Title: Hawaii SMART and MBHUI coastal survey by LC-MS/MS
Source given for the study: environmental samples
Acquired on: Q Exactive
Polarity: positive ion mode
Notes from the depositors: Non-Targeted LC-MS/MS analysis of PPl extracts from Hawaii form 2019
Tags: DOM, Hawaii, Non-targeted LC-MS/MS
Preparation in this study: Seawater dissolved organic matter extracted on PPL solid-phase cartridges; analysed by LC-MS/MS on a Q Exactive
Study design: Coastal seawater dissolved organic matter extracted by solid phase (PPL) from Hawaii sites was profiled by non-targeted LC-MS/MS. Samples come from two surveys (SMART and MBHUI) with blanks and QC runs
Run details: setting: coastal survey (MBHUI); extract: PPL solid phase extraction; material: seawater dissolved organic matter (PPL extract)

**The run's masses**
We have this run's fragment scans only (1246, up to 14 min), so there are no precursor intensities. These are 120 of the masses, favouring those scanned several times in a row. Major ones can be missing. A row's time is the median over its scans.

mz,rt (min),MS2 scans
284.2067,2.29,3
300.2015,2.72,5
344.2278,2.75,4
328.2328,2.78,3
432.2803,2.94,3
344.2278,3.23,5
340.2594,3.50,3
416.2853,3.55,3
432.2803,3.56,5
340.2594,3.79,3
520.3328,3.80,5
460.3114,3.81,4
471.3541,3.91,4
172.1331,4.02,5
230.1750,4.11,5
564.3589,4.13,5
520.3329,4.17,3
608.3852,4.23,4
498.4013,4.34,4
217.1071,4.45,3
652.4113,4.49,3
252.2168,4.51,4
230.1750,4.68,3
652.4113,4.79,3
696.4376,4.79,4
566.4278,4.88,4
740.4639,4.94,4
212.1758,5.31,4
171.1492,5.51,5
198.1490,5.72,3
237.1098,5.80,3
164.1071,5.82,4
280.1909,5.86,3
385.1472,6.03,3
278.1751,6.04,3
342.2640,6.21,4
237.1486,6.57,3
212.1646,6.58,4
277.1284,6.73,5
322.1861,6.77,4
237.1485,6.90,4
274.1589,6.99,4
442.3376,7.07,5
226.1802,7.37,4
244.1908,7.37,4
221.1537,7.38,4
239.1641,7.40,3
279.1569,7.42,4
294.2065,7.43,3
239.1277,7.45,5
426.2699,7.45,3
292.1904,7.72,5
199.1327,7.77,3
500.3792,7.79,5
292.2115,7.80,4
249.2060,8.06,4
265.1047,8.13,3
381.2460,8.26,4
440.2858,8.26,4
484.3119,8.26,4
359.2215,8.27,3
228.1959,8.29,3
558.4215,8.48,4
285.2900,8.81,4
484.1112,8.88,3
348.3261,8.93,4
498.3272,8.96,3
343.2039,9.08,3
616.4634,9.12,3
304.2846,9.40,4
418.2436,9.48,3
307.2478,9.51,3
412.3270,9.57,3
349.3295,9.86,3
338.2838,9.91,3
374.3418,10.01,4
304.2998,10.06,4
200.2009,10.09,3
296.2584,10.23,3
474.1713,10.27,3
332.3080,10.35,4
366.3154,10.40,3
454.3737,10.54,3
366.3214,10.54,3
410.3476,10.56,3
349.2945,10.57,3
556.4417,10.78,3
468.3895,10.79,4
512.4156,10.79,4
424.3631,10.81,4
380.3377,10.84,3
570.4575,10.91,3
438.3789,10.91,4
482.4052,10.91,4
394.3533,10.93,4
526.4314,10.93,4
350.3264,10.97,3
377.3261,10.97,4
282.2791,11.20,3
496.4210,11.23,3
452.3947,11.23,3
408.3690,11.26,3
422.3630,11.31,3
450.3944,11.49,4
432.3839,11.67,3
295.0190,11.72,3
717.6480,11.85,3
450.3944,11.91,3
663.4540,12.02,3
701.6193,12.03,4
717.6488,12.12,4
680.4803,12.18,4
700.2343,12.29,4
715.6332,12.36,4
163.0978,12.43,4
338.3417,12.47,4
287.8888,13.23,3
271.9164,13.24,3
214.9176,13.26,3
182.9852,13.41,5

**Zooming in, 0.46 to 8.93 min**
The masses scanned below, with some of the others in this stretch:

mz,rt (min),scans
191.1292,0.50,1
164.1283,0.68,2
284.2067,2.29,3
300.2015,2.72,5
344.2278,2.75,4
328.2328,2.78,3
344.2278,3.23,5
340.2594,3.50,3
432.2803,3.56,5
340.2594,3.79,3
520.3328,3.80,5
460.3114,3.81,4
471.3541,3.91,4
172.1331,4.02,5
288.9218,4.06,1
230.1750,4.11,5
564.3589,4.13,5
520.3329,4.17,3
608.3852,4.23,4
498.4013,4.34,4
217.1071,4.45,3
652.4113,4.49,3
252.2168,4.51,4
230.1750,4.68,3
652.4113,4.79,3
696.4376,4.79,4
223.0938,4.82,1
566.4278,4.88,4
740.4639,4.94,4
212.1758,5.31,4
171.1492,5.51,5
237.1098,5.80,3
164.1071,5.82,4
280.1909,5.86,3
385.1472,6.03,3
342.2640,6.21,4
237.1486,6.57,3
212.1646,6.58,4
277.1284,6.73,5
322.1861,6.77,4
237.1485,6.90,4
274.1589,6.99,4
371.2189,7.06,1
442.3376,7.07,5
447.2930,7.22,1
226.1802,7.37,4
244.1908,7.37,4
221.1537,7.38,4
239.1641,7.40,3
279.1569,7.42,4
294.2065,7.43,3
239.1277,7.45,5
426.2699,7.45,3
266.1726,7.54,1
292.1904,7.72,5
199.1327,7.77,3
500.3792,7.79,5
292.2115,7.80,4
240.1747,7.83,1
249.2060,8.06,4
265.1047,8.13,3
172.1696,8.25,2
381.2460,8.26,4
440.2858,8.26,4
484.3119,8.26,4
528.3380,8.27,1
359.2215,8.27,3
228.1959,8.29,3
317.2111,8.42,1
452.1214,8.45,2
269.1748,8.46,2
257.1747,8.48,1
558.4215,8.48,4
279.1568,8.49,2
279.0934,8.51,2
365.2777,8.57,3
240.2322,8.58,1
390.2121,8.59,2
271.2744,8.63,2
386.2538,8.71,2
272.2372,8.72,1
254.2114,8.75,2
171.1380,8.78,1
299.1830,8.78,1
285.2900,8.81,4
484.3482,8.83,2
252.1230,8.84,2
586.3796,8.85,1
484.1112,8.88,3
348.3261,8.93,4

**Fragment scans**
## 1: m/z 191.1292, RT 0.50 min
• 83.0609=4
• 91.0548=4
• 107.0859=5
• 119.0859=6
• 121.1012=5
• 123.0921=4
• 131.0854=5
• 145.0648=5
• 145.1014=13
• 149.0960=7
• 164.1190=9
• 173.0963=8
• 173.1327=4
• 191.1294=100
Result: Tentative composition C10H15N4+. This spectrum alone may not be enough to confirm it.
Possible structures for C10H14N4 [M+H]+ (probability):
  1-(4-imidazol-1-ylbutyl)imidazole, c1cn(CCCCn2ccnc2)cn1 (0.47)
  2-[4-(1H-imidazol-2-yl)butyl]-1H-imidazole, c1c[nH]c(CCCCc2ncc[nH]2)n1 (0.04)
  none of these (0.49)
Assigned peaks:
  191.1294: C10H15N4+ (precursor)
  164.1190: C9H14N3+ (loss of HCN)
  149.0960: C8H11N3+•
  123.0921: C7H11N2+ (loss of C3H4N2)
  107.0859: C8H11+ (loss of C2H4N4)
  91.0548: C7H7+
  83.0609: C4H7N2+

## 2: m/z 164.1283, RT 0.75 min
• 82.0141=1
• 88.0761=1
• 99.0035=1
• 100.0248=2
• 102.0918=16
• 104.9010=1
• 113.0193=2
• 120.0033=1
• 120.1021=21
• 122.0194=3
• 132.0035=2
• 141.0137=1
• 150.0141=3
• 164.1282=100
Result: [M]+ of C7H18NO3; best candidate, uncertain: tris(2-hydroxyethyl)-methylazanium, C[N+](CCO)(CCO)CCO.
Possible structures for C7H18NO3 [M]+ (probability):
  tris(2-hydroxyethyl)-methylazanium, C[N+](CCO)(CCO)CCO (0.66)
  1-hydroxyethyl-bis(2-hydroxyethyl)-methylazanium, CC(O)[N+](C)(CCO)CCO (0.03)
  none of these (0.31)
Assigned peaks:
  164.1282: C7H18NO3+ (precursor)
  120.1021: C5H14NO2+ (loss of C2H4O)
  102.0918: C5H12NO+ (loss of C2H6O2)
  88.0761: C4H10NO+ (loss of C3H8O2)

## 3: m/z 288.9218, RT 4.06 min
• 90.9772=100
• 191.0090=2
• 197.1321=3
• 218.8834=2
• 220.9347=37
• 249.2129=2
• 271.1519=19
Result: Reads as inorganic or metal-containing ion.

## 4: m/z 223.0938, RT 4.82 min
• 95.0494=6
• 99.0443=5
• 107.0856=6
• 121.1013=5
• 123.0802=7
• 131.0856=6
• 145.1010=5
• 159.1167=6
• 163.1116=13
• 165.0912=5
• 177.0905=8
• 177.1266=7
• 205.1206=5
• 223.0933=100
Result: Tentative composition C10H16NaO4+.
Assigned peaks:
  223.0933: C10H16NaO4+ (precursor)
  165.0912: C10H13O2+
  131.0856: C10H11+
  123.0802: C8H11O+
  121.1013: C9H13+
  107.0856: C8H11+
  99.0443: C5H7O2+
  95.0494: C6H7O+

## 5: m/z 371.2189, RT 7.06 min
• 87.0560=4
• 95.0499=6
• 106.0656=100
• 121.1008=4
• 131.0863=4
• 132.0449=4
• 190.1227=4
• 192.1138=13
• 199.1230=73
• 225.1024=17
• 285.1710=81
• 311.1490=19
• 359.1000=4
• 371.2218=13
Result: [M+H]+ of C19H26N6O2; best candidate, uncertain: CN(C)NC(=O)Nc1ccc(Cc2ccc(NC(=O)NN(C)C)cc2)cc1. Likely class: Benzene and substituted derivatives.
Possible structures for C19H26N6O2 [M+H]+ (probability):
  CN(C)NC(=O)Nc1ccc(Cc2ccc(NC(=O)NN(C)C)cc2)cc1 (0.53)
  CN(C)NC(=O)Nc1ccccc1Cc1ccccc1NC(=O)NN(C)C (0.05)
  none of these (0.42)
Assigned peaks:
  371.2218: C19H27N6O2+ (precursor)
  285.1710: C16H21N4O+ (loss of C3H6N2O)
  225.1024: C14H13N2O+
  199.1230: C13H15N2+
  192.1138: C10H14N3O+
  131.0863: C10H11+
  106.0656: C7H8N+
  95.0499: C6H7O+
  87.0560: C3H7N2O+

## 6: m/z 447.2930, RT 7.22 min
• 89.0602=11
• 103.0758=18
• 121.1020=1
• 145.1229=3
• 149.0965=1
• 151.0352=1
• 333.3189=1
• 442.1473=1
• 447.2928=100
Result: Likely PPG (7), CC(O)COC(C)COC(C)COC(C)COC(C)COC(C)COC(C)CO or a close isomer (C21H44O8, [M+Na]+). Likely class: Organooxygen compounds. This ion alone may not settle the call.
Assigned peaks:
  447.2928: C21H44NaO8+ (precursor)
  149.0965: C10H13O+
  145.1229: C8H17O2+
  121.1020: C9H13+
  103.0758: C5H11O2+
  89.0602: C4H9O2+

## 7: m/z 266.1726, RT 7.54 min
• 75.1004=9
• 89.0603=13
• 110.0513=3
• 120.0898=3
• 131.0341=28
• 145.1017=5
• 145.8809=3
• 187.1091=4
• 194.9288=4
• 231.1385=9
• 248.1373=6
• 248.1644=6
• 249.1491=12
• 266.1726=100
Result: Ion formula C13H25NNaO3+; adduct and structure open. This ion alone may not settle the call.

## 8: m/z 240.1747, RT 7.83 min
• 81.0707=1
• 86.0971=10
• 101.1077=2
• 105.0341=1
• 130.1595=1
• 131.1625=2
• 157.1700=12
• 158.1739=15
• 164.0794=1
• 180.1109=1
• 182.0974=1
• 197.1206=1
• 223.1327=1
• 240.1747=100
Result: By mass alone: 130.1595 C8H20N+, 86.0971 C5H12N+. Possible markers: 86.0971 (leucine or isoleucine immonium).

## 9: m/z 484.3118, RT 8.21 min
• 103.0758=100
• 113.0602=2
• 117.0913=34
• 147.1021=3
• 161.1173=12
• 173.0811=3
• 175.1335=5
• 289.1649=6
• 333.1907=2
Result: Likely formula C22H42O10 ([M+NH4]+, ion C22H46NO10+).
Assigned peaks:
  175.1335: C9H19O3+
  161.1173: C8H17O3+
  117.0913: C6H13O2+
  103.0758: C5H11O2+

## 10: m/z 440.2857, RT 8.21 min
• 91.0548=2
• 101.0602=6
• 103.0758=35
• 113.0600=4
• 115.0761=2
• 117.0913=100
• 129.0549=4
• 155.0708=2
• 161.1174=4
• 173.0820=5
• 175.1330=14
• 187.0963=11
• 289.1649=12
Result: Likely formula C20H38O9 ([M+NH4]+, ion C20H42NO9+).
Assigned peaks:
  187.0963: C9H15O4+
  175.1330: C9H19O3+
  173.0820: C8H13O4+
  161.1174: C8H17O3+
  117.0913: C6H13O2+
  103.0758: C5H11O2+
  101.0602: C5H9O2+

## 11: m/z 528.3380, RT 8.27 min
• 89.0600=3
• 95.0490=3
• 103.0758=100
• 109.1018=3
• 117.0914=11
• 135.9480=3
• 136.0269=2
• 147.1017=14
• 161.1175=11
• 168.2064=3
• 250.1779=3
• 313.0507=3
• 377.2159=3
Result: Likely formula C24H46O11 ([M+NH4]+, ion C24H50NO11+).
Assigned peaks:
  161.1175: C8H17O3+
  147.1017: C7H15O3+
  117.0914: C6H13O2+
  103.0758: C5H11O2+

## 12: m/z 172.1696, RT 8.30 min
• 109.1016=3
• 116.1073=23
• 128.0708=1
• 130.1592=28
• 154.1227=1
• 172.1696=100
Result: Likely formula C10H21NO ([M+H]+, ion C10H22NO+). Likely class: Carboxylic acids and derivatives.
Possible structures for C10H21NO [M+H]+ (probability):
  N,N-Dibutylacetamide, CCCCN(CCCC)C(C)=O (0.17)
  none of these (0.83)
Assigned peaks:
  172.1696: C10H22NO+ (precursor)
  130.1592: C8H20N+ (loss of C2H2O)
  116.1073: C6H14NO+ (loss of C4H8)
  109.1016: C8H13+

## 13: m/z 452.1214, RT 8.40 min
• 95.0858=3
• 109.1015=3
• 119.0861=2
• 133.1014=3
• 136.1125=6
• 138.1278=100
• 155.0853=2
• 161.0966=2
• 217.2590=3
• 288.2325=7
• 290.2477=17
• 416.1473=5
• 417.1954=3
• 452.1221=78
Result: By mass alone: 138.1278 C9H16N+, 136.1125 C9H14N+.

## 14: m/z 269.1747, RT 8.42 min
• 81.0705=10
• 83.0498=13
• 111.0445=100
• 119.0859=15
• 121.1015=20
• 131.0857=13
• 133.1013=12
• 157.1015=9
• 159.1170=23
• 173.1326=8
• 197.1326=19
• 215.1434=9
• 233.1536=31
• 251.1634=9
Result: Likely formula C15H24O4 ([M+H]+, ion C15H25O4+).
Assigned peaks:
  233.1536: C15H21O2+ (loss of 2 H2O)
  215.1434: C15H19O+ (loss of 3 H2O)
  197.1326: C15H17+
  173.1326: C13H17+
  159.1170: C12H15+
  157.1015: C12H13+
  133.1013: C10H13+
  131.0857: C10H11+
  121.1015: C9H13+
  119.0859: C9H11+
  111.0445: C6H7O2+
  83.0498: C5H7O+
  81.0705: C6H9+

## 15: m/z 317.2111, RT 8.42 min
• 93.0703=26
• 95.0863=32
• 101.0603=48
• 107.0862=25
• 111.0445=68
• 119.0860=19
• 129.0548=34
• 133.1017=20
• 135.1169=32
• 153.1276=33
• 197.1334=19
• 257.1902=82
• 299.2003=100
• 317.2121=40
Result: Ion formula C20H29O3+; adduct and structure open.
Assigned peaks:
  317.2121: C20H29O3+ (precursor)
  299.2003: C20H27O2+ (loss of H2O)
  257.1902: C18H25O+ (loss of C2H4O2)
  197.1334: C15H17+
  153.1276: C10H17O+
  135.1169: C10H15+
  133.1017: C10H13+
  129.0548: C6H9O3+
  119.0860: C9H11+
  111.0445: C6H7O2+
  107.0862: C8H11+
  101.0603: C5H9O2+
  95.0863: C7H11+
  93.0703: C7H9+

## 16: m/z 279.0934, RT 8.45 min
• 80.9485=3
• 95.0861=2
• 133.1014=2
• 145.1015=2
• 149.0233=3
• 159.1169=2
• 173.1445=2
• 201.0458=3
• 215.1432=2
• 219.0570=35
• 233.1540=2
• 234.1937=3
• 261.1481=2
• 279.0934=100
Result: Tentative composition C18H16OP+. A better scan would help confirm this.

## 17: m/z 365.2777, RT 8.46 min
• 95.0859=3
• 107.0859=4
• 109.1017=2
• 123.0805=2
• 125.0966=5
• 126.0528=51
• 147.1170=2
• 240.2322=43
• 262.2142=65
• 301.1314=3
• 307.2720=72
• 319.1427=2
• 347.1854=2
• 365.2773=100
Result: [M+Na]+ of C19H38N2O3: Lauramidopropyl betaine, CCCCCCCCCCCC(=O)NCCC[N+](C)(C)CC(=O)[O-], or an isomer much like it. Likely class: Carboxylic acids and derivatives.
Assigned peaks:
  365.2773: C19H38N2NaO3+ (precursor)
  307.2720: C17H36N2NaO+ (loss of C2H2O2)
  262.2142: C15H29NNaO+
  240.2322: C15H30NO+
  126.0528: C4H9NNaO2+
  125.0966: C8H13O+
  107.0859: C8H11+
  95.0859: C7H11+

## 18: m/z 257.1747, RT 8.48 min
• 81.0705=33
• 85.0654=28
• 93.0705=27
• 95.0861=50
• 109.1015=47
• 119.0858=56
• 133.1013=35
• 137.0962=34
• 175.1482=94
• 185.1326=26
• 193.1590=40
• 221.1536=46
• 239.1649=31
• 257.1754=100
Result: Tentatively the lipid FA 14:2;O2 (C14H24O4, [M+H]+).
Assigned peaks:
  257.1754: C14H25O4+ (precursor)
  239.1649: C14H23O3+ (loss of H2O)
  221.1536: C14H21O2+ (loss of 2 H2O)
  193.1590: C13H21O+ (loss of CH2O2 + H2O)
  185.1326: C14H17+
  175.1482: C13H19+
  137.0962: C9H13O+
  133.1013: C10H13+
  119.0858: C9H11+
  109.1015: C8H13+
  95.0861: C7H11+
  93.0705: C7H9+
  85.0654: C5H9O+
  81.0705: C6H9+

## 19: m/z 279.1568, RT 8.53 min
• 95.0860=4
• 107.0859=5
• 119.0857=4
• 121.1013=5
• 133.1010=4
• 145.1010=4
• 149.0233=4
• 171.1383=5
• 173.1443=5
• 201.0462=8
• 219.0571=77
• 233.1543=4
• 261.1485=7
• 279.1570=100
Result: Elutes with scan 18, and together they fit one molecule, C14H24O4, as [M+H]+ there and [M+Na]+ here. The ion is then C14H24NaO4+.

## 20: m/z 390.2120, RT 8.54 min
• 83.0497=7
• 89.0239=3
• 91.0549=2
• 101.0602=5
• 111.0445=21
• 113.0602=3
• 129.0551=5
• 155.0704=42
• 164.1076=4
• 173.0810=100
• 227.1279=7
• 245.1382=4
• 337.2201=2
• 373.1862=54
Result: Likely formula C18H28O8 ([M+NH4]+, ion C18H32NO8+). Likely class: Carboxylic acids and derivatives.
Possible structures for C18H28O8 [M+NH4]+ (probability):
  O=C1CCCCC(=O)OCCOC(=O)CCCCC(=O)OCCCCO1 (in silico) (0.11)
  none of these (0.89)
Assigned peaks:
  373.1862: C18H29O8+ (loss of NH3)
  245.1382: C12H21O5+
  227.1279: C12H19O4+
  173.0810: C8H13O4+
  155.0704: C8H11O3+
  129.0551: C6H9O3+
  111.0445: C6H7O2+
  101.0602: C5H9O2+
  83.0497: C5H7O+

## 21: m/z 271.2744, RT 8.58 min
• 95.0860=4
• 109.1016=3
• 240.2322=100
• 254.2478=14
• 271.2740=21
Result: [M+H]+ of C16H34N2O; a weak lead is N-[3-(methylamino)propyl]dodecanamide, CCCCCCCCCCCC(=O)NCCCNC or something close to it.
Assigned peaks:
  271.2740: C16H35N2O+ (precursor)
  254.2478: C16H32NO+ (loss of NH3)
  240.2322: C15H30NO+ (loss of CH5N)
  95.0860: C7H11+

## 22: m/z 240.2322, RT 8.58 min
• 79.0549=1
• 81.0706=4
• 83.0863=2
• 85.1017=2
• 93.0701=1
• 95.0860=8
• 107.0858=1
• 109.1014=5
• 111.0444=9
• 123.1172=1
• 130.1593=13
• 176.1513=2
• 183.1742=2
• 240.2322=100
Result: Ion formula C15H30NO+; adduct and structure open.
Assigned peaks:
  240.2322: C15H30NO+ (precursor)
  183.1742: C12H23O+ (loss of C3H7N)
  130.1593: C8H20N+
  123.1172: C9H15+
  109.1014: C8H13+
  107.0858: C8H11+
  95.0860: C7H11+
  93.0701: C7H9+
  85.1017: C6H13+
  83.0863: C6H11+
  81.0706: C6H9+
  79.0549: C6H7+

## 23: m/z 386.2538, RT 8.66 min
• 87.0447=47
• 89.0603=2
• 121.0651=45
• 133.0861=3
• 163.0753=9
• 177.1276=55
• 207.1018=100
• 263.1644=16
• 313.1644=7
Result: Ion formula C20H36NO6+; adduct and structure open. Likely class: Benzene and substituted derivatives.
Assigned peaks:
  313.1644: C16H25O6+ (loss of C4H11N)
  207.1018: C12H15O3+
  177.1276: C12H17O+
  163.0753: C10H11O2+
  121.0651: C8H9O+
  87.0447: C4H7O2+

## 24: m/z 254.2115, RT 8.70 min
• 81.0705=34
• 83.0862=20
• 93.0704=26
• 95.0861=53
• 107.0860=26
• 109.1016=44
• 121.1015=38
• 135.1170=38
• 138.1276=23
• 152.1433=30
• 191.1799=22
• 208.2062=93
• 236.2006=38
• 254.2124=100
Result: Ion formula C15H28NO2+; adduct and structure open.
Assigned peaks:
  254.2124: C15H28NO2+ (precursor)
  236.2006: C15H26NO+ (loss of H2O)
  208.2062: C14H26N+ (loss of CH2O2)
  191.1799: C14H23+ (loss of CH5NO2)
  152.1433: C10H18N+
  138.1276: C9H16N+
  135.1170: C10H15+
  121.1015: C9H13+
  109.1016: C8H13+
  107.0860: C8H11+
  95.0861: C7H11+
  93.0704: C7H9+
  83.0862: C6H11+
  81.0705: C6H9+

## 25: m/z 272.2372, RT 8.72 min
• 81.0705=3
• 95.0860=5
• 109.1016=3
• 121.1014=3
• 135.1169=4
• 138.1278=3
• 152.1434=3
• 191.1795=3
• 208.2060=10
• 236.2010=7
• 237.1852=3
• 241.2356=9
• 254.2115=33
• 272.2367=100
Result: By mass alone: 152.1434 C10H18N+, 138.1278 C9H16N+, 135.1169 C10H15+, 121.1014 C9H13+, 109.1016 C8H13+, 95.0860 C7H11+, 81.0705 C6H9+.

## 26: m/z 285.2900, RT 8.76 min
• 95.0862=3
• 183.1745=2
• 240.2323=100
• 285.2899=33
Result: Likely N-[3-(Dimethylamino)propyl]dodecanamide, CCCCCCCCCCCC(=O)NCCCN(C)C or a close isomer (C17H36N2O, [M+H]+). Likely class: Fatty Acyls.
Assigned peaks:
  285.2899: C17H37N2O+ (precursor)
  240.2323: C15H30NO+ (loss of C2H7N)

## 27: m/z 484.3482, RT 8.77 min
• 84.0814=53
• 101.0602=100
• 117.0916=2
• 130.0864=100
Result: By mass alone: 130.0864 C6H12NO2+, 101.0602 C5H9O2+, 84.0814 C5H10N+. Possible markers: 84.0814 (lysine or pipecolate immonium). Tentative formulas, best first: C23H50NO9+, score 0.89.

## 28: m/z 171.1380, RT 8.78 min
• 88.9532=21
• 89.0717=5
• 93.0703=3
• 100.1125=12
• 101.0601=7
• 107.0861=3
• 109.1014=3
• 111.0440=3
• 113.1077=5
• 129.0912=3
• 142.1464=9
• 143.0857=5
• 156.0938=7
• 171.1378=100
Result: Likely formula C10H18O2 ([M+H]+, ion C10H19O2+).

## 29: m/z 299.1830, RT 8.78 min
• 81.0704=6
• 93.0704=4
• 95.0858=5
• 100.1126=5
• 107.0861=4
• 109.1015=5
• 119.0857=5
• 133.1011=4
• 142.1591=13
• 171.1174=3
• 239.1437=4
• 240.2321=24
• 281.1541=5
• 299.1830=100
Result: By mass alone: 171.1174 C13H15+, 142.1591 C9H20N+, 133.1011 C10H13+, 119.0857 C9H11+, 109.1015 C8H13+, 107.0861 C8H11+, 100.1126 C6H14N+, 95.0858 C7H11+, 93.0704 C7H9+, 81.0704 C6H9+.

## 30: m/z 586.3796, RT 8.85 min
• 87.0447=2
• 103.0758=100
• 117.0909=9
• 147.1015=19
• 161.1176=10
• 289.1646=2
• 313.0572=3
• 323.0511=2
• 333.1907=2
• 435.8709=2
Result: Likely formula C27H52O12 ([M+NH4]+, ion C27H56NO12+).
Assigned peaks:
  161.1176: C8H17O3+
  147.1015: C7H15O3+
  117.0909: C6H13O2+
  103.0758: C5H11O2+

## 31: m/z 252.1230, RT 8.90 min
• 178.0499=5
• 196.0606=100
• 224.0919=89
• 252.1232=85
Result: Likely CCOC(=O)c1cc(C(=O)OCC)c(C)nc1C (C13H17NO4, [M+H]+). Likely class: Pyridines and derivatives.
Possible structures for C13H17NO4 [M+H]+ (probability):
  CCOC(=O)c1cc(C(=O)OCC)c(C)nc1C (0.73)
  diethyl 2-ethylpyridine-3,5-dicarboxylate, CCOC(=O)c1cnc(CC)c(C(=O)OCC)c1 (0.08)
  none of these (0.19)
Assigned peaks:
  252.1232: C13H18NO4+ (precursor)
  224.0919: C11H14NO4+ (loss of C2H4)
  196.0606: C9H10NO4+ (loss of C4H8)
  178.0499: C9H8NO3+ (loss of C4H10O)

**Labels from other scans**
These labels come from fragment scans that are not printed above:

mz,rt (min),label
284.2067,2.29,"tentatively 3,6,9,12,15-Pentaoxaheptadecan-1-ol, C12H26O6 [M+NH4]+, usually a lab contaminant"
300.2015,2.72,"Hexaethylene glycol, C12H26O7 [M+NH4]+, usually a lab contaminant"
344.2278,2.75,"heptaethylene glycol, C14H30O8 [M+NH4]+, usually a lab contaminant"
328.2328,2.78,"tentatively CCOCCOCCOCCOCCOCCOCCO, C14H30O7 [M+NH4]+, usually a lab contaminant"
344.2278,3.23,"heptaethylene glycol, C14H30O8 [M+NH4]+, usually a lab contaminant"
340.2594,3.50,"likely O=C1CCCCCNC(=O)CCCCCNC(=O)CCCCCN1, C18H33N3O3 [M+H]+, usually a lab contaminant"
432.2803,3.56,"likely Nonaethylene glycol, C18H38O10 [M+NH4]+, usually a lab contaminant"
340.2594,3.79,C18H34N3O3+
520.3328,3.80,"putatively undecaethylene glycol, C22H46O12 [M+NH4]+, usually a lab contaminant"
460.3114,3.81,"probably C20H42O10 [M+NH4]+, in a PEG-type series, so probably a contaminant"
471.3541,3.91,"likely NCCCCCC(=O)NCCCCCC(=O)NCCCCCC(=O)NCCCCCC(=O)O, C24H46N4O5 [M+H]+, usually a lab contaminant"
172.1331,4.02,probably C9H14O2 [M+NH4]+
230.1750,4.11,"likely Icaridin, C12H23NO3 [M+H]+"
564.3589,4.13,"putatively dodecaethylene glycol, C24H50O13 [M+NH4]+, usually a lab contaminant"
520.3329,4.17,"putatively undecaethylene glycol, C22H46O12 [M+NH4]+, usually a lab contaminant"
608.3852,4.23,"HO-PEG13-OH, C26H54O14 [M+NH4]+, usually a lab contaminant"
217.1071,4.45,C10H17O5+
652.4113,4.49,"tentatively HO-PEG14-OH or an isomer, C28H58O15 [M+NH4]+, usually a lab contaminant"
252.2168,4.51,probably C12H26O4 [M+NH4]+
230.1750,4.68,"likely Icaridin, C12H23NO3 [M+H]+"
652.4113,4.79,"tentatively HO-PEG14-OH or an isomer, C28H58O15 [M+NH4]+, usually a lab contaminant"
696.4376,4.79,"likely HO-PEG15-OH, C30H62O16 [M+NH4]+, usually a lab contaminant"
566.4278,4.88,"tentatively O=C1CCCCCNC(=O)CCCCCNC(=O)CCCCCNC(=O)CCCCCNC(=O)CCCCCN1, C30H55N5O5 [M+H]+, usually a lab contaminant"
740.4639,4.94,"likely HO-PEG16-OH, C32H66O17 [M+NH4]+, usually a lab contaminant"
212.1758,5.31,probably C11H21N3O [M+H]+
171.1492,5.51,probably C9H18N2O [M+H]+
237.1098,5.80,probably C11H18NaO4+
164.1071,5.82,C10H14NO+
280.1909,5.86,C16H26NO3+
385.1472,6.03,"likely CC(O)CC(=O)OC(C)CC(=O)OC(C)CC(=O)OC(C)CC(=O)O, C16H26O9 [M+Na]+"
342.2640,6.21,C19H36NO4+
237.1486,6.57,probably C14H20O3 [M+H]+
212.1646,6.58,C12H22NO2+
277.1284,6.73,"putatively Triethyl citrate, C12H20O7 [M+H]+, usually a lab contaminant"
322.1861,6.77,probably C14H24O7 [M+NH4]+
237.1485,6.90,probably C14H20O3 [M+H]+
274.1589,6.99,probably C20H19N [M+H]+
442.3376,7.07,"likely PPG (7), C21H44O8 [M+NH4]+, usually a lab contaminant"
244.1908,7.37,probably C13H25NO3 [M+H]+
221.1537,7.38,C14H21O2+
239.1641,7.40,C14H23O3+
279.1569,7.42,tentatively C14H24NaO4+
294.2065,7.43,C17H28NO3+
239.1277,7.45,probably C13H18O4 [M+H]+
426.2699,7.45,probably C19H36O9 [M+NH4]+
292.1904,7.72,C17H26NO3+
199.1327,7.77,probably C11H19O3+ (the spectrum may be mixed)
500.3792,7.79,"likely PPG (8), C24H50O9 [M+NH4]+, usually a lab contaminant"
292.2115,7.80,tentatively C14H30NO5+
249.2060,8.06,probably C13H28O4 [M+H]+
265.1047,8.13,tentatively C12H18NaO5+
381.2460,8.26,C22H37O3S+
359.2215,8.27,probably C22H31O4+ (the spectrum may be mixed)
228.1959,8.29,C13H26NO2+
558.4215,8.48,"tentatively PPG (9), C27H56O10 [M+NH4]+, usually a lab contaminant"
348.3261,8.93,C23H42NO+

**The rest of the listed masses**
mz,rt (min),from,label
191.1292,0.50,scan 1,tentatively C10H15N4+
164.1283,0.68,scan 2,"tentatively tris(2-hydroxyethyl)-methylazanium, C7H18NO3 [M]+, usually a lab contaminant"
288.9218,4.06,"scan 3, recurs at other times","probably an inorganic or metal-containing ion (perhaps background, or a peak's tail)"
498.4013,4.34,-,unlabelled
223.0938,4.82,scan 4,tentatively C10H16NaO4+
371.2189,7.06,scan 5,"tentatively CN(C)NC(=O)Nc1ccc(Cc2ccc(NC(=O)NN(C)C)cc2)cc1, C19H26N6O2 [M+H]+"
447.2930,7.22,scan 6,"likely PPG (7) or an isomer, C21H44O8 [M+Na]+, usually a lab contaminant"
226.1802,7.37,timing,probably [M+H-H2O]+ of the molecule that gives 244.1908 (C13H25NO3)
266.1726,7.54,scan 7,probably C13H25NNaO3+
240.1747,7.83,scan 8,unlabelled
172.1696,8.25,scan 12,probably C10H21NO [M+H]+
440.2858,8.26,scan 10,probably C20H38O9 [M+NH4]+
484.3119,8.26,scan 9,probably C22H42O10 [M+NH4]+
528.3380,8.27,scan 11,probably C24H46O11 [M+NH4]+
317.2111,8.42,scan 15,C20H29O3+
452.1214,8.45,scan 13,unlabelled
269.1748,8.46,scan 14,probably C15H24O4 [M+H]+
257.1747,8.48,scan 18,"tentatively FA 14:2;O2, C14H24O4 [M+H]+"
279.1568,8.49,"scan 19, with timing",probably [M+Na]+ of the molecule that gives 257.1747 (tentatively FA 14:2;O2)
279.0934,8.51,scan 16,tentatively C18H16OP+
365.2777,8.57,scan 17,"Lauramidopropyl betaine or an isomer, C19H38N2O3 [M+Na]+, usually a lab contaminant"
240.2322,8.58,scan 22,C15H30NO+
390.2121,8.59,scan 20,probably C18H28O8 [M+NH4]+
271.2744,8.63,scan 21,"tentatively N-[3-(methylamino)propyl]dodecanamide or an isomer, C16H34N2O [M+H]+, usually a lab contaminant"
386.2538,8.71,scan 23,C20H36NO6+
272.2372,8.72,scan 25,unlabelled
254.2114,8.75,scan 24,C15H28NO2+
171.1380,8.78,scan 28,probably C10H18O2 [M+H]+
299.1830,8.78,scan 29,unlabelled
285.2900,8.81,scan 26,"likely N-[3-(Dimethylamino)propyl]dodecanamide or an isomer, C17H36N2O [M+H]+, usually a lab contaminant"
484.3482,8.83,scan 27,unlabelled
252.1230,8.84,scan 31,"likely CCOC(=O)c1cc(C(=O)OCC)c(C)nc1C, C13H17NO4 [M+H]+"
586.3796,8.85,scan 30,probably C27H52O12 [M+NH4]+
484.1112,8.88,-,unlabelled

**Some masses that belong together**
- At 7.37 min, 2 masses probably come from one molecule, C13H25NO3: 244.1908 [M+H]+ and 226.1802 [M+H-H2O]+.
- At 8.48 min, 2 masses probably come from one molecule, tentatively FA 14:2;O2 (C14H24O4): 257.1747 [M+H]+ and 279.1568 [M+Na]+.